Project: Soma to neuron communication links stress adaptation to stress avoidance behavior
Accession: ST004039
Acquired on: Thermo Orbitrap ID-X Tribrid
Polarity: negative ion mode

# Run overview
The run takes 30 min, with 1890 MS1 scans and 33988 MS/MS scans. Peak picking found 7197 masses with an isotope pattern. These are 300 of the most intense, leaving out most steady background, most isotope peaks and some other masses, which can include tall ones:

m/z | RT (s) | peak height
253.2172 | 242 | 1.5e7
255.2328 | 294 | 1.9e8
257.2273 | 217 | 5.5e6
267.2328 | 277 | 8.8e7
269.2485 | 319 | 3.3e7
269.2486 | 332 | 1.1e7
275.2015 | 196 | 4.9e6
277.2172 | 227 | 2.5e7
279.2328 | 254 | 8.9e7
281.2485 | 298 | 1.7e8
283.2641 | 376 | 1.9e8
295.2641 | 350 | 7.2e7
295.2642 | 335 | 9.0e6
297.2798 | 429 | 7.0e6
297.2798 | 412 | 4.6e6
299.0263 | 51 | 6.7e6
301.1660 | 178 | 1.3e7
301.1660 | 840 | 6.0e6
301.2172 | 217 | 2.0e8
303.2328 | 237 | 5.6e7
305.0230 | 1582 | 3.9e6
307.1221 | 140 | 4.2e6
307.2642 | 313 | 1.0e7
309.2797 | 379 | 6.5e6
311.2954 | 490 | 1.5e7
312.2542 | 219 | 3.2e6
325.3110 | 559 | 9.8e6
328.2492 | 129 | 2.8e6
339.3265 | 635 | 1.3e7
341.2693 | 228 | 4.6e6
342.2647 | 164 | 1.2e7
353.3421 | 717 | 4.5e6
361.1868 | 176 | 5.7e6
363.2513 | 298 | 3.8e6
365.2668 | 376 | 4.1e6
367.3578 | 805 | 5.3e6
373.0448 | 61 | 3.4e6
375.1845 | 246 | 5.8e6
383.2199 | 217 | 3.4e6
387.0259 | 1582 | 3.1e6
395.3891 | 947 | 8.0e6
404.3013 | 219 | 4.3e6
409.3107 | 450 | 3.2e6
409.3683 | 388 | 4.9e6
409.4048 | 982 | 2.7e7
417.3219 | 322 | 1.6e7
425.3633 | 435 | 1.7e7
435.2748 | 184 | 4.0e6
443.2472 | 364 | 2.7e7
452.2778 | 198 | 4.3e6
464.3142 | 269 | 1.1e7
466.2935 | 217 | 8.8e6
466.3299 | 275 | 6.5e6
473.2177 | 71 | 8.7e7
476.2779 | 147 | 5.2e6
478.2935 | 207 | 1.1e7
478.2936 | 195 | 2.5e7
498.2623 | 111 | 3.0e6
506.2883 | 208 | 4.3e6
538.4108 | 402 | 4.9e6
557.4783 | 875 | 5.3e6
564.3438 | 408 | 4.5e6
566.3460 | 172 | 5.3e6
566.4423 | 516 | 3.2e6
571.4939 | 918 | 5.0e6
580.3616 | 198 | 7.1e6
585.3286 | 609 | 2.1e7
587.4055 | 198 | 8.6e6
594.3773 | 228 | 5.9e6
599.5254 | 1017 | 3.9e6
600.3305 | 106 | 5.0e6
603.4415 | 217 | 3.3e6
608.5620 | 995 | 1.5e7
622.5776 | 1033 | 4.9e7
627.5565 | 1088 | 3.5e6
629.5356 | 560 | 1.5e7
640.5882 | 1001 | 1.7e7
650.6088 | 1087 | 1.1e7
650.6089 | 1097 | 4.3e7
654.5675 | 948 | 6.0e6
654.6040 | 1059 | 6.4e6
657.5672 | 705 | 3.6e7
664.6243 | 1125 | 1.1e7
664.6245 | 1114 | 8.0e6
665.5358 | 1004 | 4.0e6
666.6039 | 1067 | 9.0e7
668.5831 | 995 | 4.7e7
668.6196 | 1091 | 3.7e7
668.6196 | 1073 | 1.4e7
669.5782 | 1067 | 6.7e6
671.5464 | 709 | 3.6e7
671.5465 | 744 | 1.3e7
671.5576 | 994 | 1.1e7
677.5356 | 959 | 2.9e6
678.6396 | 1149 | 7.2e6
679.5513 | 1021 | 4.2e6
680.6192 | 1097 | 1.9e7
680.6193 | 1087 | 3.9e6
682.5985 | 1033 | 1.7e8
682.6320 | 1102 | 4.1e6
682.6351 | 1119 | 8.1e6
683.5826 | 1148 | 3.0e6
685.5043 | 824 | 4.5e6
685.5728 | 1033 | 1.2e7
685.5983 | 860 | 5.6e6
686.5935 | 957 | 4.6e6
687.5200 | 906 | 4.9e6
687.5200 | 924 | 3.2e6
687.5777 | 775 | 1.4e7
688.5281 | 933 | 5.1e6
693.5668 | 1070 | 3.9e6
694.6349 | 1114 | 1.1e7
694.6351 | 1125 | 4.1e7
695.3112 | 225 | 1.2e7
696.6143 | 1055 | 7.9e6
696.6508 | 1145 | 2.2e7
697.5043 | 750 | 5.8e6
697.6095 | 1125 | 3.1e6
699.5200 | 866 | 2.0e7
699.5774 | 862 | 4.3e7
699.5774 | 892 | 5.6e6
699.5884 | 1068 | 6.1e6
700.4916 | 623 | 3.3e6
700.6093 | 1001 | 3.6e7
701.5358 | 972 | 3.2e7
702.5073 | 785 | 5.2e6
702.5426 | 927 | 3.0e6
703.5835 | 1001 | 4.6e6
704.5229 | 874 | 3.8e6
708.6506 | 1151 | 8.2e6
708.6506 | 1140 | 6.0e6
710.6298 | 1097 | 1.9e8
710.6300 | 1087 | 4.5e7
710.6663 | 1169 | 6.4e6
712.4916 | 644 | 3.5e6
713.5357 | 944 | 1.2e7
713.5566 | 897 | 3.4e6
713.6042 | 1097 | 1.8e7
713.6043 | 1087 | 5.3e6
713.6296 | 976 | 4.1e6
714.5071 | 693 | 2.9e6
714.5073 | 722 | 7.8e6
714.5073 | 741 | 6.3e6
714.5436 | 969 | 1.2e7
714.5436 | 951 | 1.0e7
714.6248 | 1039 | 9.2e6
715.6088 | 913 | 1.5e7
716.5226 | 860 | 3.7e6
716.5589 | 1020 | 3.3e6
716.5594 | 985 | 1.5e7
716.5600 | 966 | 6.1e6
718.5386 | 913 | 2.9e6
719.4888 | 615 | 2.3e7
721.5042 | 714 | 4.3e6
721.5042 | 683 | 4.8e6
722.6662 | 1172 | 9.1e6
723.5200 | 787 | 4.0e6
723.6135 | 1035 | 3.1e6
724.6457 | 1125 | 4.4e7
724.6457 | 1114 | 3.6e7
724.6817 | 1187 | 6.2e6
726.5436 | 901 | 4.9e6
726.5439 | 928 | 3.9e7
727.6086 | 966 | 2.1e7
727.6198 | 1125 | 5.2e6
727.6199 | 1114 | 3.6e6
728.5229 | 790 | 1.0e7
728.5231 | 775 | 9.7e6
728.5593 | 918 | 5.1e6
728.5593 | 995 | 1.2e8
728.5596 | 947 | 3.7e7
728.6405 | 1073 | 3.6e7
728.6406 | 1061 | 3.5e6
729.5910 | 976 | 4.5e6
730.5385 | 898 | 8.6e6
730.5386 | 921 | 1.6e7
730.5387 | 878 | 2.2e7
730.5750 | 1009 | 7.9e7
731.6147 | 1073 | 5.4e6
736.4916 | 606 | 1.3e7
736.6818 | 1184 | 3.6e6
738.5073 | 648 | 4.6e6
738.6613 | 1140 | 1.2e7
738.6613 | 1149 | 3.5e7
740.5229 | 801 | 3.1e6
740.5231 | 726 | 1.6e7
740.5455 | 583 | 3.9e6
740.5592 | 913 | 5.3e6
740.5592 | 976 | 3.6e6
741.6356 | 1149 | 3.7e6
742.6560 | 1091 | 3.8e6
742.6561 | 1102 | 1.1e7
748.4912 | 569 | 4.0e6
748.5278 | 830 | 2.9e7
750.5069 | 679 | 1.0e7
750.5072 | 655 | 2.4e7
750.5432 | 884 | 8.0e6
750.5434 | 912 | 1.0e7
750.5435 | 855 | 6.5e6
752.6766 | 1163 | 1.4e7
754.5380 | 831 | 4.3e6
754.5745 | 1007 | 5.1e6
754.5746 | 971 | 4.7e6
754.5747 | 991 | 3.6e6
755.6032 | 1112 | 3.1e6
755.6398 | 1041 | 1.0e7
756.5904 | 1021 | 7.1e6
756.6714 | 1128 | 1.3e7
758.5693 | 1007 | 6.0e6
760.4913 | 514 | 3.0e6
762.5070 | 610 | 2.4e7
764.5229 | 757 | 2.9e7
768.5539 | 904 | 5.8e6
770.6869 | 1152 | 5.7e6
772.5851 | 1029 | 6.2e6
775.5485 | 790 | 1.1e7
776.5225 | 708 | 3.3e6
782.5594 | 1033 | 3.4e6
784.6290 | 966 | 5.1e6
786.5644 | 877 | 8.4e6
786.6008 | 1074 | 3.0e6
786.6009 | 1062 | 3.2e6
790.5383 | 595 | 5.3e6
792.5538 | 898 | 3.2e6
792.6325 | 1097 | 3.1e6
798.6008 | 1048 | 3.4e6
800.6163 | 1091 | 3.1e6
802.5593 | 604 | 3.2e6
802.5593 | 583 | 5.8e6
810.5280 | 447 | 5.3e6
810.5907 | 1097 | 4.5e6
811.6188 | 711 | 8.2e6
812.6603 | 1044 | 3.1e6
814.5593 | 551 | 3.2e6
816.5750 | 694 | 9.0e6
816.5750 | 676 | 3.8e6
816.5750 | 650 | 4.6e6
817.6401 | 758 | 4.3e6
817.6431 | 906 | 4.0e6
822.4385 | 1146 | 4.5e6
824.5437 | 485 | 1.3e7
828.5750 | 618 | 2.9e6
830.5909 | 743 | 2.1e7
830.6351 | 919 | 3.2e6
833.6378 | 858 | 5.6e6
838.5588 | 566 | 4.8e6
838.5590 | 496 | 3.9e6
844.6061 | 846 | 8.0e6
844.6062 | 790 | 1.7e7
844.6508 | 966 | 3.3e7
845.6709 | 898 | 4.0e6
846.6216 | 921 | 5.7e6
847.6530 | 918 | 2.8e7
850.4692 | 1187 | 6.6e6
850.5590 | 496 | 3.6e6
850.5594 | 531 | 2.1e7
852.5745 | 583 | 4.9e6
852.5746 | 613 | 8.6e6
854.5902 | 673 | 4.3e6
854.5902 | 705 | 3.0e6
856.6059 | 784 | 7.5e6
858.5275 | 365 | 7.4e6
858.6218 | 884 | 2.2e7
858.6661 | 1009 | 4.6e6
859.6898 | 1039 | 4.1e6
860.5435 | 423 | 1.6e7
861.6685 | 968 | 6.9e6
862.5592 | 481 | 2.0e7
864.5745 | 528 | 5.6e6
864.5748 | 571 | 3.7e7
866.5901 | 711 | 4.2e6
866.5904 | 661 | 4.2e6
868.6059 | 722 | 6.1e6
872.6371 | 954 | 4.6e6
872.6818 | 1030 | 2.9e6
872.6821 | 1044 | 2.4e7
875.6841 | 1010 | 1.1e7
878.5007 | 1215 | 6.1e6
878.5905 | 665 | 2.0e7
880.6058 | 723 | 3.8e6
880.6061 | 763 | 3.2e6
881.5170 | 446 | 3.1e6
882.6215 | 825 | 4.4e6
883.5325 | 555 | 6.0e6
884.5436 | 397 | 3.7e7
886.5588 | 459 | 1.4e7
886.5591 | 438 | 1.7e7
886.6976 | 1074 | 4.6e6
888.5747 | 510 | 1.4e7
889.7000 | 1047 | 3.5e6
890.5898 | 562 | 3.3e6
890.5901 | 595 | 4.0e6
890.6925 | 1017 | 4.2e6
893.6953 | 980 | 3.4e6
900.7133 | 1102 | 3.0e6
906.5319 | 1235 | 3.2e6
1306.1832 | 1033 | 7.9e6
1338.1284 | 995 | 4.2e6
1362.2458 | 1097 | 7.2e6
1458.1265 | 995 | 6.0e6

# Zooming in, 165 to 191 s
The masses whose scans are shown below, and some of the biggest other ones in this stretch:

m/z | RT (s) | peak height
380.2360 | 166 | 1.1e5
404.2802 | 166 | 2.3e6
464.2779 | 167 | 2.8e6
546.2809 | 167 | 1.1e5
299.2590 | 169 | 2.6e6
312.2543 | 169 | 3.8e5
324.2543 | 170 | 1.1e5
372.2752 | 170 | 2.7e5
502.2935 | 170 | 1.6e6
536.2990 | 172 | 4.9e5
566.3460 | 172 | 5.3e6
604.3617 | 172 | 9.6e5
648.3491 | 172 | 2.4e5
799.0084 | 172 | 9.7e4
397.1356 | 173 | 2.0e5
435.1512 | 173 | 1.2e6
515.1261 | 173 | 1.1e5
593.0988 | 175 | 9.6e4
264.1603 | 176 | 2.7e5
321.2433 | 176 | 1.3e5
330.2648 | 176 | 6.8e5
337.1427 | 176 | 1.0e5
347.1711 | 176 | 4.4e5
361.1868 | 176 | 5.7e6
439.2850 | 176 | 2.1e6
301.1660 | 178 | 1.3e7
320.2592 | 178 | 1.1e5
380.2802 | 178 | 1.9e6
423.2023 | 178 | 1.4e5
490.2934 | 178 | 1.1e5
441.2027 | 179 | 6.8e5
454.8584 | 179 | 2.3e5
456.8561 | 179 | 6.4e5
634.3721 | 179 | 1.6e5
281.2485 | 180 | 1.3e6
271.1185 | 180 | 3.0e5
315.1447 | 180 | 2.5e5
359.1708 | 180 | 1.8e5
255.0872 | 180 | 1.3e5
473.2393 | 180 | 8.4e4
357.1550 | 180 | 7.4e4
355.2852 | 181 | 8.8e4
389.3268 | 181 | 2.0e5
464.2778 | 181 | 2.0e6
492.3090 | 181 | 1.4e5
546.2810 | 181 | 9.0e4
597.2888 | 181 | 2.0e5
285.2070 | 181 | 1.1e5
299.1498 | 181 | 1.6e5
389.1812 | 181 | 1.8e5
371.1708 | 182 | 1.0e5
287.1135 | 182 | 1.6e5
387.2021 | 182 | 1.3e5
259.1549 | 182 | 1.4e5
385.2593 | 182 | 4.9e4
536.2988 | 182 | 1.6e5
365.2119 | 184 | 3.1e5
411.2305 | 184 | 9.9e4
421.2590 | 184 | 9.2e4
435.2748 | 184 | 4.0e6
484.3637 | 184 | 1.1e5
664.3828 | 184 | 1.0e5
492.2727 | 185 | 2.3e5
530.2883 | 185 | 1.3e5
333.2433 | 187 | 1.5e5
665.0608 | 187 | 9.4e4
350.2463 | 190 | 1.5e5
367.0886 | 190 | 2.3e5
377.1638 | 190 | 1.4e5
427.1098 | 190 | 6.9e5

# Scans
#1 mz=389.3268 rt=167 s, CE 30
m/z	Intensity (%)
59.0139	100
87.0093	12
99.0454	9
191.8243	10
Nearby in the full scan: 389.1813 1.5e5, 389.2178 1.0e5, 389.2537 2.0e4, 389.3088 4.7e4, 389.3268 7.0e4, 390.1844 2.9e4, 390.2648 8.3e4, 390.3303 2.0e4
Ion formula probably C22H45O5-. The spectrum may be mixed.
Fragment ions: m/z 59.0139 C2H3O2-; m/z 87.0093 C3H3O3-; m/z 99.0454 C5H7O2-

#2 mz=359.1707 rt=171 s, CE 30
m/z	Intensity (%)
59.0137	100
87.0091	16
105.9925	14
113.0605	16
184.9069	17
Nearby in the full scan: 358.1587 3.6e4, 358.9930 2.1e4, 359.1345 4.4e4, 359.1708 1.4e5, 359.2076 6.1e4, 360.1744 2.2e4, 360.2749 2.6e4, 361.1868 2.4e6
Composition C17H27O8-; not identified further.
Fragment ions: m/z 59.0137 C2H3O2-; m/z 87.0091 C3H3O3-; m/z 113.0605 C6H9O2-

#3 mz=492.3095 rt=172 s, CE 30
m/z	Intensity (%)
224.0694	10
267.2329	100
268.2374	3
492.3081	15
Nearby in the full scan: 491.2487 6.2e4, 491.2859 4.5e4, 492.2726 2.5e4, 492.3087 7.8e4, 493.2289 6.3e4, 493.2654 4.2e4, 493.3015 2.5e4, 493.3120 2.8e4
C24H47NO7P-; most likely C24H48NO7P as [M-H]-. No structure assigned. Likely class: Glycerophospholipids.
Fragment ions: m/z 224.0694 C7H15NO5P-; m/z 267.2329 C17H31O2-; m/z 492.3081 C24H47NO7P- precursor
Ranked candidates for C24H48NO7P [M-H]-: CCCCCCCC=CCCCCCCCC(=O)OCC(O)COP(=O)(O)OCCN(C)C (in silico) 0.10; CCCCCCC1CC1CCCCCCCC(=O)OCC(O)COP(=O)(O)OCCN(C)C (in silico) 0.05; something else 0.85

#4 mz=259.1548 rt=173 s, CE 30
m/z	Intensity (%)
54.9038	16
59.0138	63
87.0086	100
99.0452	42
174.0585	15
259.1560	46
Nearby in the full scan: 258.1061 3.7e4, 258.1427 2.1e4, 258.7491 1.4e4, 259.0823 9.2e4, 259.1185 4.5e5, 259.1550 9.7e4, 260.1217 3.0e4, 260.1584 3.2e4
Composition C13H23O5-; not identified further.
Fragment ions: m/z 59.0138 C2H3O2-; m/z 87.0086 C3H3O3-; m/z 99.0452 C5H7O2-; m/z 259.1560 C13H23O5- precursor

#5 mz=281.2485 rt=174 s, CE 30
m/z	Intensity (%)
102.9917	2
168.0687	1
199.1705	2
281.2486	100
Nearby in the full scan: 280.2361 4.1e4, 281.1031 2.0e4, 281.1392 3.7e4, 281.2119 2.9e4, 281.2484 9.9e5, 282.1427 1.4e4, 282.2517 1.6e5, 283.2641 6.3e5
Ion formula probably C18H33O2-.

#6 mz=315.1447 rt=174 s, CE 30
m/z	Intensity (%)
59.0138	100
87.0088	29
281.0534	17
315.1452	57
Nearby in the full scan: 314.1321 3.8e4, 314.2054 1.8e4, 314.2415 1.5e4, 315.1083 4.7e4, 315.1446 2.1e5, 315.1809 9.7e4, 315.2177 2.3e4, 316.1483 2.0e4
Composition C15H23O7-; not identified further. A better scan would help confirm this.
Fragment ions: m/z 59.0138 C2H3O2-; m/z 87.0088 C3H3O3-; m/z 315.1452 C15H23O7- precursor

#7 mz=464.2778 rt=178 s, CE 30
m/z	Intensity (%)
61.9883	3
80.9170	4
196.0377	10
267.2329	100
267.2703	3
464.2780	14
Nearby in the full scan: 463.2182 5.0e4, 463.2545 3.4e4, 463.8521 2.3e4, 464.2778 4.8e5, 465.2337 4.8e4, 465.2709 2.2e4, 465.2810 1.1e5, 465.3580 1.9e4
lysophosphatidylethanolamine; LPE 17:1; C22H44NO7P; [M-H]-.
Fragment ions: m/z 196.0377 C5H11NO5P-; m/z 267.2329 C17H31O2-; m/z 464.2780 C22H43NO7P- precursor

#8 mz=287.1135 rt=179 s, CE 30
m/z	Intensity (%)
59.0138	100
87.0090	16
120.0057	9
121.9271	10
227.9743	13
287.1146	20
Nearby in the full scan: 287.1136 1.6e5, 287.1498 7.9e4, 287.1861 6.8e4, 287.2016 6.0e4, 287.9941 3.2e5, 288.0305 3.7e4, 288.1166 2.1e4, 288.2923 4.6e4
Ion formula probably C13H19O7-. The spectrum may be mixed.
Fragment ions: m/z 59.0138 C2H3O2-; m/z 87.0090 C3H3O3-; m/z 287.1146 C13H19O7- precursor

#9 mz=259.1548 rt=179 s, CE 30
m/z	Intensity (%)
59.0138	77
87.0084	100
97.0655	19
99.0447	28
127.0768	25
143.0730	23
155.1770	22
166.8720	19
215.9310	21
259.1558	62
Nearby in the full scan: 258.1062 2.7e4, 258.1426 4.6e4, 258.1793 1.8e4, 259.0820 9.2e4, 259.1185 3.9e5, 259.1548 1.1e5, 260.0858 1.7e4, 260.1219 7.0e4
Composition C13H23O5-; not identified further.
Fragment ions: m/z 59.0138 C2H3O2-; m/z 87.0084 C3H3O3-; m/z 97.0655 C6H9O-; m/z 99.0447 C5H7O2-; m/z 127.0768 C7H11O2-; m/z 259.1558 C13H23O5- precursor

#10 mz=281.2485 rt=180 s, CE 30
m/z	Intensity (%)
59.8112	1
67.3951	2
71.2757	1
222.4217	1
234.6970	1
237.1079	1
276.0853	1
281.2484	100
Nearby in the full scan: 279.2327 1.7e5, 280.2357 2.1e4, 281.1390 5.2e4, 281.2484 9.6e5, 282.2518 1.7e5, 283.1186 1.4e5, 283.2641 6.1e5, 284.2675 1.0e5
Ion formula probably C18H33O2-. A better scan would help confirm this.

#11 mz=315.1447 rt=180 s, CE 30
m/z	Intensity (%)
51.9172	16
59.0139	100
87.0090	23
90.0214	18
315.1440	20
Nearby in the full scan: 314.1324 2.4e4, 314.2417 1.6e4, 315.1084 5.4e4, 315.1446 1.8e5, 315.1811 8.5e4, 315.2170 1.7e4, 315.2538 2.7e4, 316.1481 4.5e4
Composition C15H23O7-; not identified further. A better scan would help confirm this. The spectrum may be mixed.
Fragment ions: m/z 59.0139 C2H3O2-; m/z 87.0090 C3H3O3-; m/z 315.1440 C15H23O7- precursor

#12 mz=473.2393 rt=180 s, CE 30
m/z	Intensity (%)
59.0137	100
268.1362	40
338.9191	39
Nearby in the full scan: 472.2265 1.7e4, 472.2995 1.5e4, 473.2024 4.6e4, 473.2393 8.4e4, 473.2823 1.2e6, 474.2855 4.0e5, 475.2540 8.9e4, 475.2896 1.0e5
Ion formula probably C23H37O10-. A better scan would help confirm this. The spectrum may be mixed.
Fragment ions: m/z 59.0137 C2H3O2-

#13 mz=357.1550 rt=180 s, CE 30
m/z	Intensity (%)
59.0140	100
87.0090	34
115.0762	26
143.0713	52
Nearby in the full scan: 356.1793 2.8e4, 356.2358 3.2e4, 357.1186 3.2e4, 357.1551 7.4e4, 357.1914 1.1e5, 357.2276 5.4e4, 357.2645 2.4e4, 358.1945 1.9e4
Composition C17H25O8-; not identified further.
Fragment ions: m/z 59.0140 C2H3O2-; m/z 87.0090 C3H3O3-; m/z 115.0762 C6H11O2-; m/z 143.0713 C7H11O3-

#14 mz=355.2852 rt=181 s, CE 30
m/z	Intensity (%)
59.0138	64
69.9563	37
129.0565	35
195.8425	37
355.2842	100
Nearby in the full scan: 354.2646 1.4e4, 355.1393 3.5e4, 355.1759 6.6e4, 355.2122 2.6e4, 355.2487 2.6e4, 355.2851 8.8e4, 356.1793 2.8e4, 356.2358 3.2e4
Composition C21H39O4-; not identified further.
Fragment ions: m/z 59.0138 C2H3O2-; m/z 129.0565 C6H9O3-; m/z 355.2842 C21H39O4- precursor

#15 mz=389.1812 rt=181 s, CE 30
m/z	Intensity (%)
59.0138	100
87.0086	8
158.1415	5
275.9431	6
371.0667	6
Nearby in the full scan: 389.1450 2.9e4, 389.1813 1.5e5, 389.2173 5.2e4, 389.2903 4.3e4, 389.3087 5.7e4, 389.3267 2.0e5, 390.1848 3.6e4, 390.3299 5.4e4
Ion formula probably C18H29O9-. The spectrum may be mixed.
Fragment ions: m/z 59.0138 C2H3O2-; m/z 87.0086 C3H3O3-

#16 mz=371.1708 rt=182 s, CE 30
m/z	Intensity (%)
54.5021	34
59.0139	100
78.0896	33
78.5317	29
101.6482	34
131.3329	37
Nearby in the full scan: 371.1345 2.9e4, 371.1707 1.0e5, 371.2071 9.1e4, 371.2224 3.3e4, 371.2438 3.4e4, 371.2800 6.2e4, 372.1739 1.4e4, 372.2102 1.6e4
Composition C18H27O8-; not identified further. A better scan would help confirm this. Much of the strong signal is not assigned to this ion. The spectrum may be mixed.

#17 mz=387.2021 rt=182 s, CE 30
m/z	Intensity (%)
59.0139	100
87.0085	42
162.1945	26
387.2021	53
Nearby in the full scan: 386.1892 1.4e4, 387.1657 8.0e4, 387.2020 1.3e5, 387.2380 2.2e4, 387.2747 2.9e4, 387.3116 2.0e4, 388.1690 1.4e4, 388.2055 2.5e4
Composition C19H31O8-; not identified further.
Fragment ions: m/z 59.0139 C2H3O2-; m/z 87.0085 C3H3O3-; m/z 387.2021 C19H31O8- precursor

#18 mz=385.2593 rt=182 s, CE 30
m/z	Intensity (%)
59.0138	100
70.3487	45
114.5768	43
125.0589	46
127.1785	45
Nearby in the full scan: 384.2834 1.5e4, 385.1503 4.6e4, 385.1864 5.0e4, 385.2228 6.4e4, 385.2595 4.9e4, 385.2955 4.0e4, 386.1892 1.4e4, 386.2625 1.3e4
Composition C21H37O6-; not identified further. A better scan would help confirm this. Much of the strong signal is not assigned to this ion. The spectrum may be mixed.

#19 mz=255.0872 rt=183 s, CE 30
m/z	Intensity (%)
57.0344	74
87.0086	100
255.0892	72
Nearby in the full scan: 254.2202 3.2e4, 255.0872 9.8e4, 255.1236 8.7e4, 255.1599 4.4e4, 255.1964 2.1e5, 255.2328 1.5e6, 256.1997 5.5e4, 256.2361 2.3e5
Composition C12H15O6-; not identified further.
Fragment ions: m/z 57.0344 C3H5O-; m/z 87.0086 C3H3O3-; m/z 255.0892 C12H15O6- precursor

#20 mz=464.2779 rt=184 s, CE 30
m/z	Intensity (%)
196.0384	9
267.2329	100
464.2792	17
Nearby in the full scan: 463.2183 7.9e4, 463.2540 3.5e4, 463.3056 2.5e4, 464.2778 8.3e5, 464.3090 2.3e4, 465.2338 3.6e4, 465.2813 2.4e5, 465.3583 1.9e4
Level 3: LPE 17:1 | C22H44NO7P | [M-H]-. The chain is known only by its carbons and double bonds.
Fragment ions: m/z 196.0384 C5H11NO5P-; m/z 267.2329 C17H31O2-; m/z 464.2792 C22H43NO7P- precursor

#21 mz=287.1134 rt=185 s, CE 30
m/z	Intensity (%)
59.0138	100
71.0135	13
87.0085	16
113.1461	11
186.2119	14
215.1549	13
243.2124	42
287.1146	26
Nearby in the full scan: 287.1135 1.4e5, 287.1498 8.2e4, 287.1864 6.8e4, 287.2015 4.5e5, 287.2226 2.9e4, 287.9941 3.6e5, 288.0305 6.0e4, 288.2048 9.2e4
Ion formula probably C13H19O7-. The spectrum may be mixed.
Fragment ions: m/z 59.0138 C2H3O2-; m/z 71.0135 C3H3O2-; m/z 87.0085 C3H3O3-; m/z 287.1146 C13H19O7- precursor

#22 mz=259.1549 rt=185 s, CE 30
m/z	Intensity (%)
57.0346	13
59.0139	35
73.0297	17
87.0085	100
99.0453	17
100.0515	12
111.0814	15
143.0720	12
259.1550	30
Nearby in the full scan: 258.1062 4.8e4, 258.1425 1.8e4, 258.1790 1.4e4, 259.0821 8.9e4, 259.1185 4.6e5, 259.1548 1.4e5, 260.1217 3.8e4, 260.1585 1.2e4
Composition C13H23O5-; not identified further.
Fragment ions: m/z 57.0346 C3H5O-; m/z 59.0139 C2H3O2-; m/z 73.0297 C3H5O2-; m/z 87.0085 C3H3O3-; m/z 99.0453 C5H7O2-; m/z 111.0814 C7H11O-; m/z 143.0720 C7H11O3-; m/z 259.1550 C13H23O5- precursor

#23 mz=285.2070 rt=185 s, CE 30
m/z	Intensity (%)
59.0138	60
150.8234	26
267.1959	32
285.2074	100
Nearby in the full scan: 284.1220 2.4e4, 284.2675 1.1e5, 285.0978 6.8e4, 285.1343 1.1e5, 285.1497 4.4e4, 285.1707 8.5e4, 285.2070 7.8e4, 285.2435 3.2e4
C16H29O4-; most likely C16H30O4 as [M-H]-. No structure assigned. The spectrum may be mixed.
Fragment ions: m/z 59.0138 C2H3O2-; m/z 267.1959 C16H27O3- (H2O lost); m/z 285.2074 C16H29O4- precursor

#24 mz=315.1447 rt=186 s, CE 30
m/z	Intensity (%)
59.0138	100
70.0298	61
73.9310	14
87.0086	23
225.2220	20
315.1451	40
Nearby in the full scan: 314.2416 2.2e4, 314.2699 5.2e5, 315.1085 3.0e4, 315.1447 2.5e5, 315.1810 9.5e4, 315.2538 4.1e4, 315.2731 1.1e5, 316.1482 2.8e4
Ion formula probably C15H23O7-. A better scan would help confirm this. The spectrum may be mixed.
Fragment ions: m/z 59.0138 C2H3O2-; m/z 87.0086 C3H3O3-; m/z 315.1451 C15H23O7- precursor

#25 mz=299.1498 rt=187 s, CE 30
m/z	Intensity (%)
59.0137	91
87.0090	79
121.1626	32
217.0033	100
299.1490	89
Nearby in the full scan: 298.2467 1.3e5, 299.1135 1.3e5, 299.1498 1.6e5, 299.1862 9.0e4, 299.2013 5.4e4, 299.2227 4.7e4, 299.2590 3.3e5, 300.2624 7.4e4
Ion formula probably C15H23O6-. Another ion of the same compound would help confirm this. The spectrum may be mixed.
Fragment ions: m/z 59.0137 C2H3O2-; m/z 87.0090 C3H3O3-; m/z 299.1490 C15H23O6- precursor

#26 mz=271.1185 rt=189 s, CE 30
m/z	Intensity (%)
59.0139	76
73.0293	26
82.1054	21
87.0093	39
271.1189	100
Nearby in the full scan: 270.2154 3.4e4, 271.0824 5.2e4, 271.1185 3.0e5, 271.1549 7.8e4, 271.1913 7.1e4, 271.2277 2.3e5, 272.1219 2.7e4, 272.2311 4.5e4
Ion formula probably C13H19O6-. The spectrum may be mixed.
Fragment ions: m/z 59.0139 C2H3O2-; m/z 73.0293 C3H5O2-; m/z 87.0093 C3H3O3-; m/z 271.1189 C13H19O6- precursor

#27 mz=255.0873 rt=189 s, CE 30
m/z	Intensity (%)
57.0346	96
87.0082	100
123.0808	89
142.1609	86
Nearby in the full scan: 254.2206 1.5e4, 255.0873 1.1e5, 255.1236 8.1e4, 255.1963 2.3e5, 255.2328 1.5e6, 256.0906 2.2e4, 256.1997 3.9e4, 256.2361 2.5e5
Composition C12H15O6-; not identified further.
Fragment ions: m/z 57.0346 C3H5O-; m/z 87.0082 C3H3O3-; m/z 123.0808 C8H11O-

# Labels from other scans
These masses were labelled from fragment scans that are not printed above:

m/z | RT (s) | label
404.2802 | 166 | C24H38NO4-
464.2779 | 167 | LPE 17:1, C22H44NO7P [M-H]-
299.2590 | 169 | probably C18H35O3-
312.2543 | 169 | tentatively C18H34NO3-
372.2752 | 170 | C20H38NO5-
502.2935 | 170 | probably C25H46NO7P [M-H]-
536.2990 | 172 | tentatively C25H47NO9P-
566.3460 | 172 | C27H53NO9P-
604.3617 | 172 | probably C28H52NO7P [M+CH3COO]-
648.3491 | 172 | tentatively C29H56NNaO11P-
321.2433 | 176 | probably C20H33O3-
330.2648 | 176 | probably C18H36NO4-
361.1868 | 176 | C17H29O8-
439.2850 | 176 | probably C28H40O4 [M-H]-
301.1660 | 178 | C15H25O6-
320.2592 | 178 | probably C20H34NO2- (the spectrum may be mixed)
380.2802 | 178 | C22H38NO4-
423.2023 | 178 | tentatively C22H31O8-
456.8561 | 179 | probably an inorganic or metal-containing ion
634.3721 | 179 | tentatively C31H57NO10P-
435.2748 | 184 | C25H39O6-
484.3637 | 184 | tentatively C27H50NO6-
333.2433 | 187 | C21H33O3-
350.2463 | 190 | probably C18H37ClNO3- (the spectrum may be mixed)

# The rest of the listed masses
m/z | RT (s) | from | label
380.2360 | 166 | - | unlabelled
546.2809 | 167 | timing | probably [M-H+CH3COONa]- of the molecule that gives 464.2779 (LPE 17:1)
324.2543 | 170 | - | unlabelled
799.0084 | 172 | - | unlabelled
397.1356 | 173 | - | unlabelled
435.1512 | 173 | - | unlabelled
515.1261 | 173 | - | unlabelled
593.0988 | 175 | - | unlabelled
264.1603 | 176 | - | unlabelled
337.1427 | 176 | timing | probably [M+Cl]- of the molecule that gives 301.1660 (C15H26O6)
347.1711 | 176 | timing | probably [M+HCOO]- of the molecule that gives 301.1660 (C15H26O6)
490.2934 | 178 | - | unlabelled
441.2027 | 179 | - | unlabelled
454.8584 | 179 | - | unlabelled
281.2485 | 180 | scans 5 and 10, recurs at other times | tentatively C18H33O2- (perhaps background, or a peak's tail)
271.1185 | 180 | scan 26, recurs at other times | tentatively C13H19O6- (the spectrum may be mixed) (perhaps background, or a peak's tail)
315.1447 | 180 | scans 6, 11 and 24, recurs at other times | probably C15H23O7- (perhaps background, or a peak's tail)
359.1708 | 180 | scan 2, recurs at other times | C17H27O8- (perhaps background, or a peak's tail)
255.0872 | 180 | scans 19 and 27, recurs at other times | C12H15O6- (perhaps background, or a peak's tail)
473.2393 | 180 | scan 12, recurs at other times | tentatively C23H37O10- (the spectrum may be mixed) (perhaps background, or a peak's tail)
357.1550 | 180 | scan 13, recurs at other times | C17H25O8- (perhaps background, or a peak's tail)
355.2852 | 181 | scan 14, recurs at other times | C21H39O4- (perhaps background, or a peak's tail)
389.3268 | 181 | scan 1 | tentatively C22H45O5- (the spectrum may be mixed)
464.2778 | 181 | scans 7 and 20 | LPE 17:1, C22H44NO7P [M-H]-
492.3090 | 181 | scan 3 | probably C24H48NO7P [M-H]-
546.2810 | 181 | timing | probably [M-H+CH3COONa]- of the molecule that gives 464.2778 (LPE 17:1)
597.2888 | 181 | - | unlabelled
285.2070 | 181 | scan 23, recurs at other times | probably C16H30O4 [M-H]- (the spectrum may be mixed) (perhaps background, or a peak's tail)
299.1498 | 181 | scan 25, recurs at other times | tentatively C15H23O6- (the spectrum may be mixed) (perhaps background, or a peak's tail)
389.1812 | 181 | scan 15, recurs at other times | tentatively C18H29O9- (the spectrum may be mixed) (perhaps background, or a peak's tail)
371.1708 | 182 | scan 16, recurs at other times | probably C18H27O8- (the spectrum may be mixed) (perhaps background, or a peak's tail)
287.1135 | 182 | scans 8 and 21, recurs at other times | tentatively C13H19O7- (the spectrum may be mixed) (perhaps background, or a peak's tail)
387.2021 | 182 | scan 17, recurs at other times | C19H31O8- (perhaps background, or a peak's tail)
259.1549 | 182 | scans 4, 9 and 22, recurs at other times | C13H23O5- (perhaps background, or a peak's tail)
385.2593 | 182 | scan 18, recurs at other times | probably C21H37O6- (the spectrum may be mixed) (perhaps background, or a peak's tail)
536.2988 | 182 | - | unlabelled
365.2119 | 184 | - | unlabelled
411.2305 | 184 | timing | probably [M+Cl]- of the molecule that gives 435.2748 (C23H36O4)
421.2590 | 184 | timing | probably [M+HCOO]- of the molecule that gives 435.2748 (C23H36O4)
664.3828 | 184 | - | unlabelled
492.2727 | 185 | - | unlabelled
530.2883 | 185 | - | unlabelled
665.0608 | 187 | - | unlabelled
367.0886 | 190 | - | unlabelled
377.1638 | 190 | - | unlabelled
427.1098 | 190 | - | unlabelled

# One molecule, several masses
- At 167 s, 2 masses probably come from one molecule, LPE 17:1 (C22H44NO7P): 464.2779 [M-H]- and 546.2809 [M-H+CH3COONa]-.
- At 178 s, 3 masses probably come from one molecule, C15H26O6: 301.1660 [M-H]-, 347.1711 [M+HCOO]- and 337.1427 [M+Cl]-.
- At 181 s, 2 masses probably come from one molecule, LPE 17:1 (C22H44NO7P): 464.2778 [M-H]- and 546.2810 [M-H+CH3COONa]-.
- At 184 s, 3 masses probably come from one molecule, C23H36O4: 435.2748 [M+CH3COO]-, 421.2590 [M+HCOO]- and 411.2305 [M+Cl]-.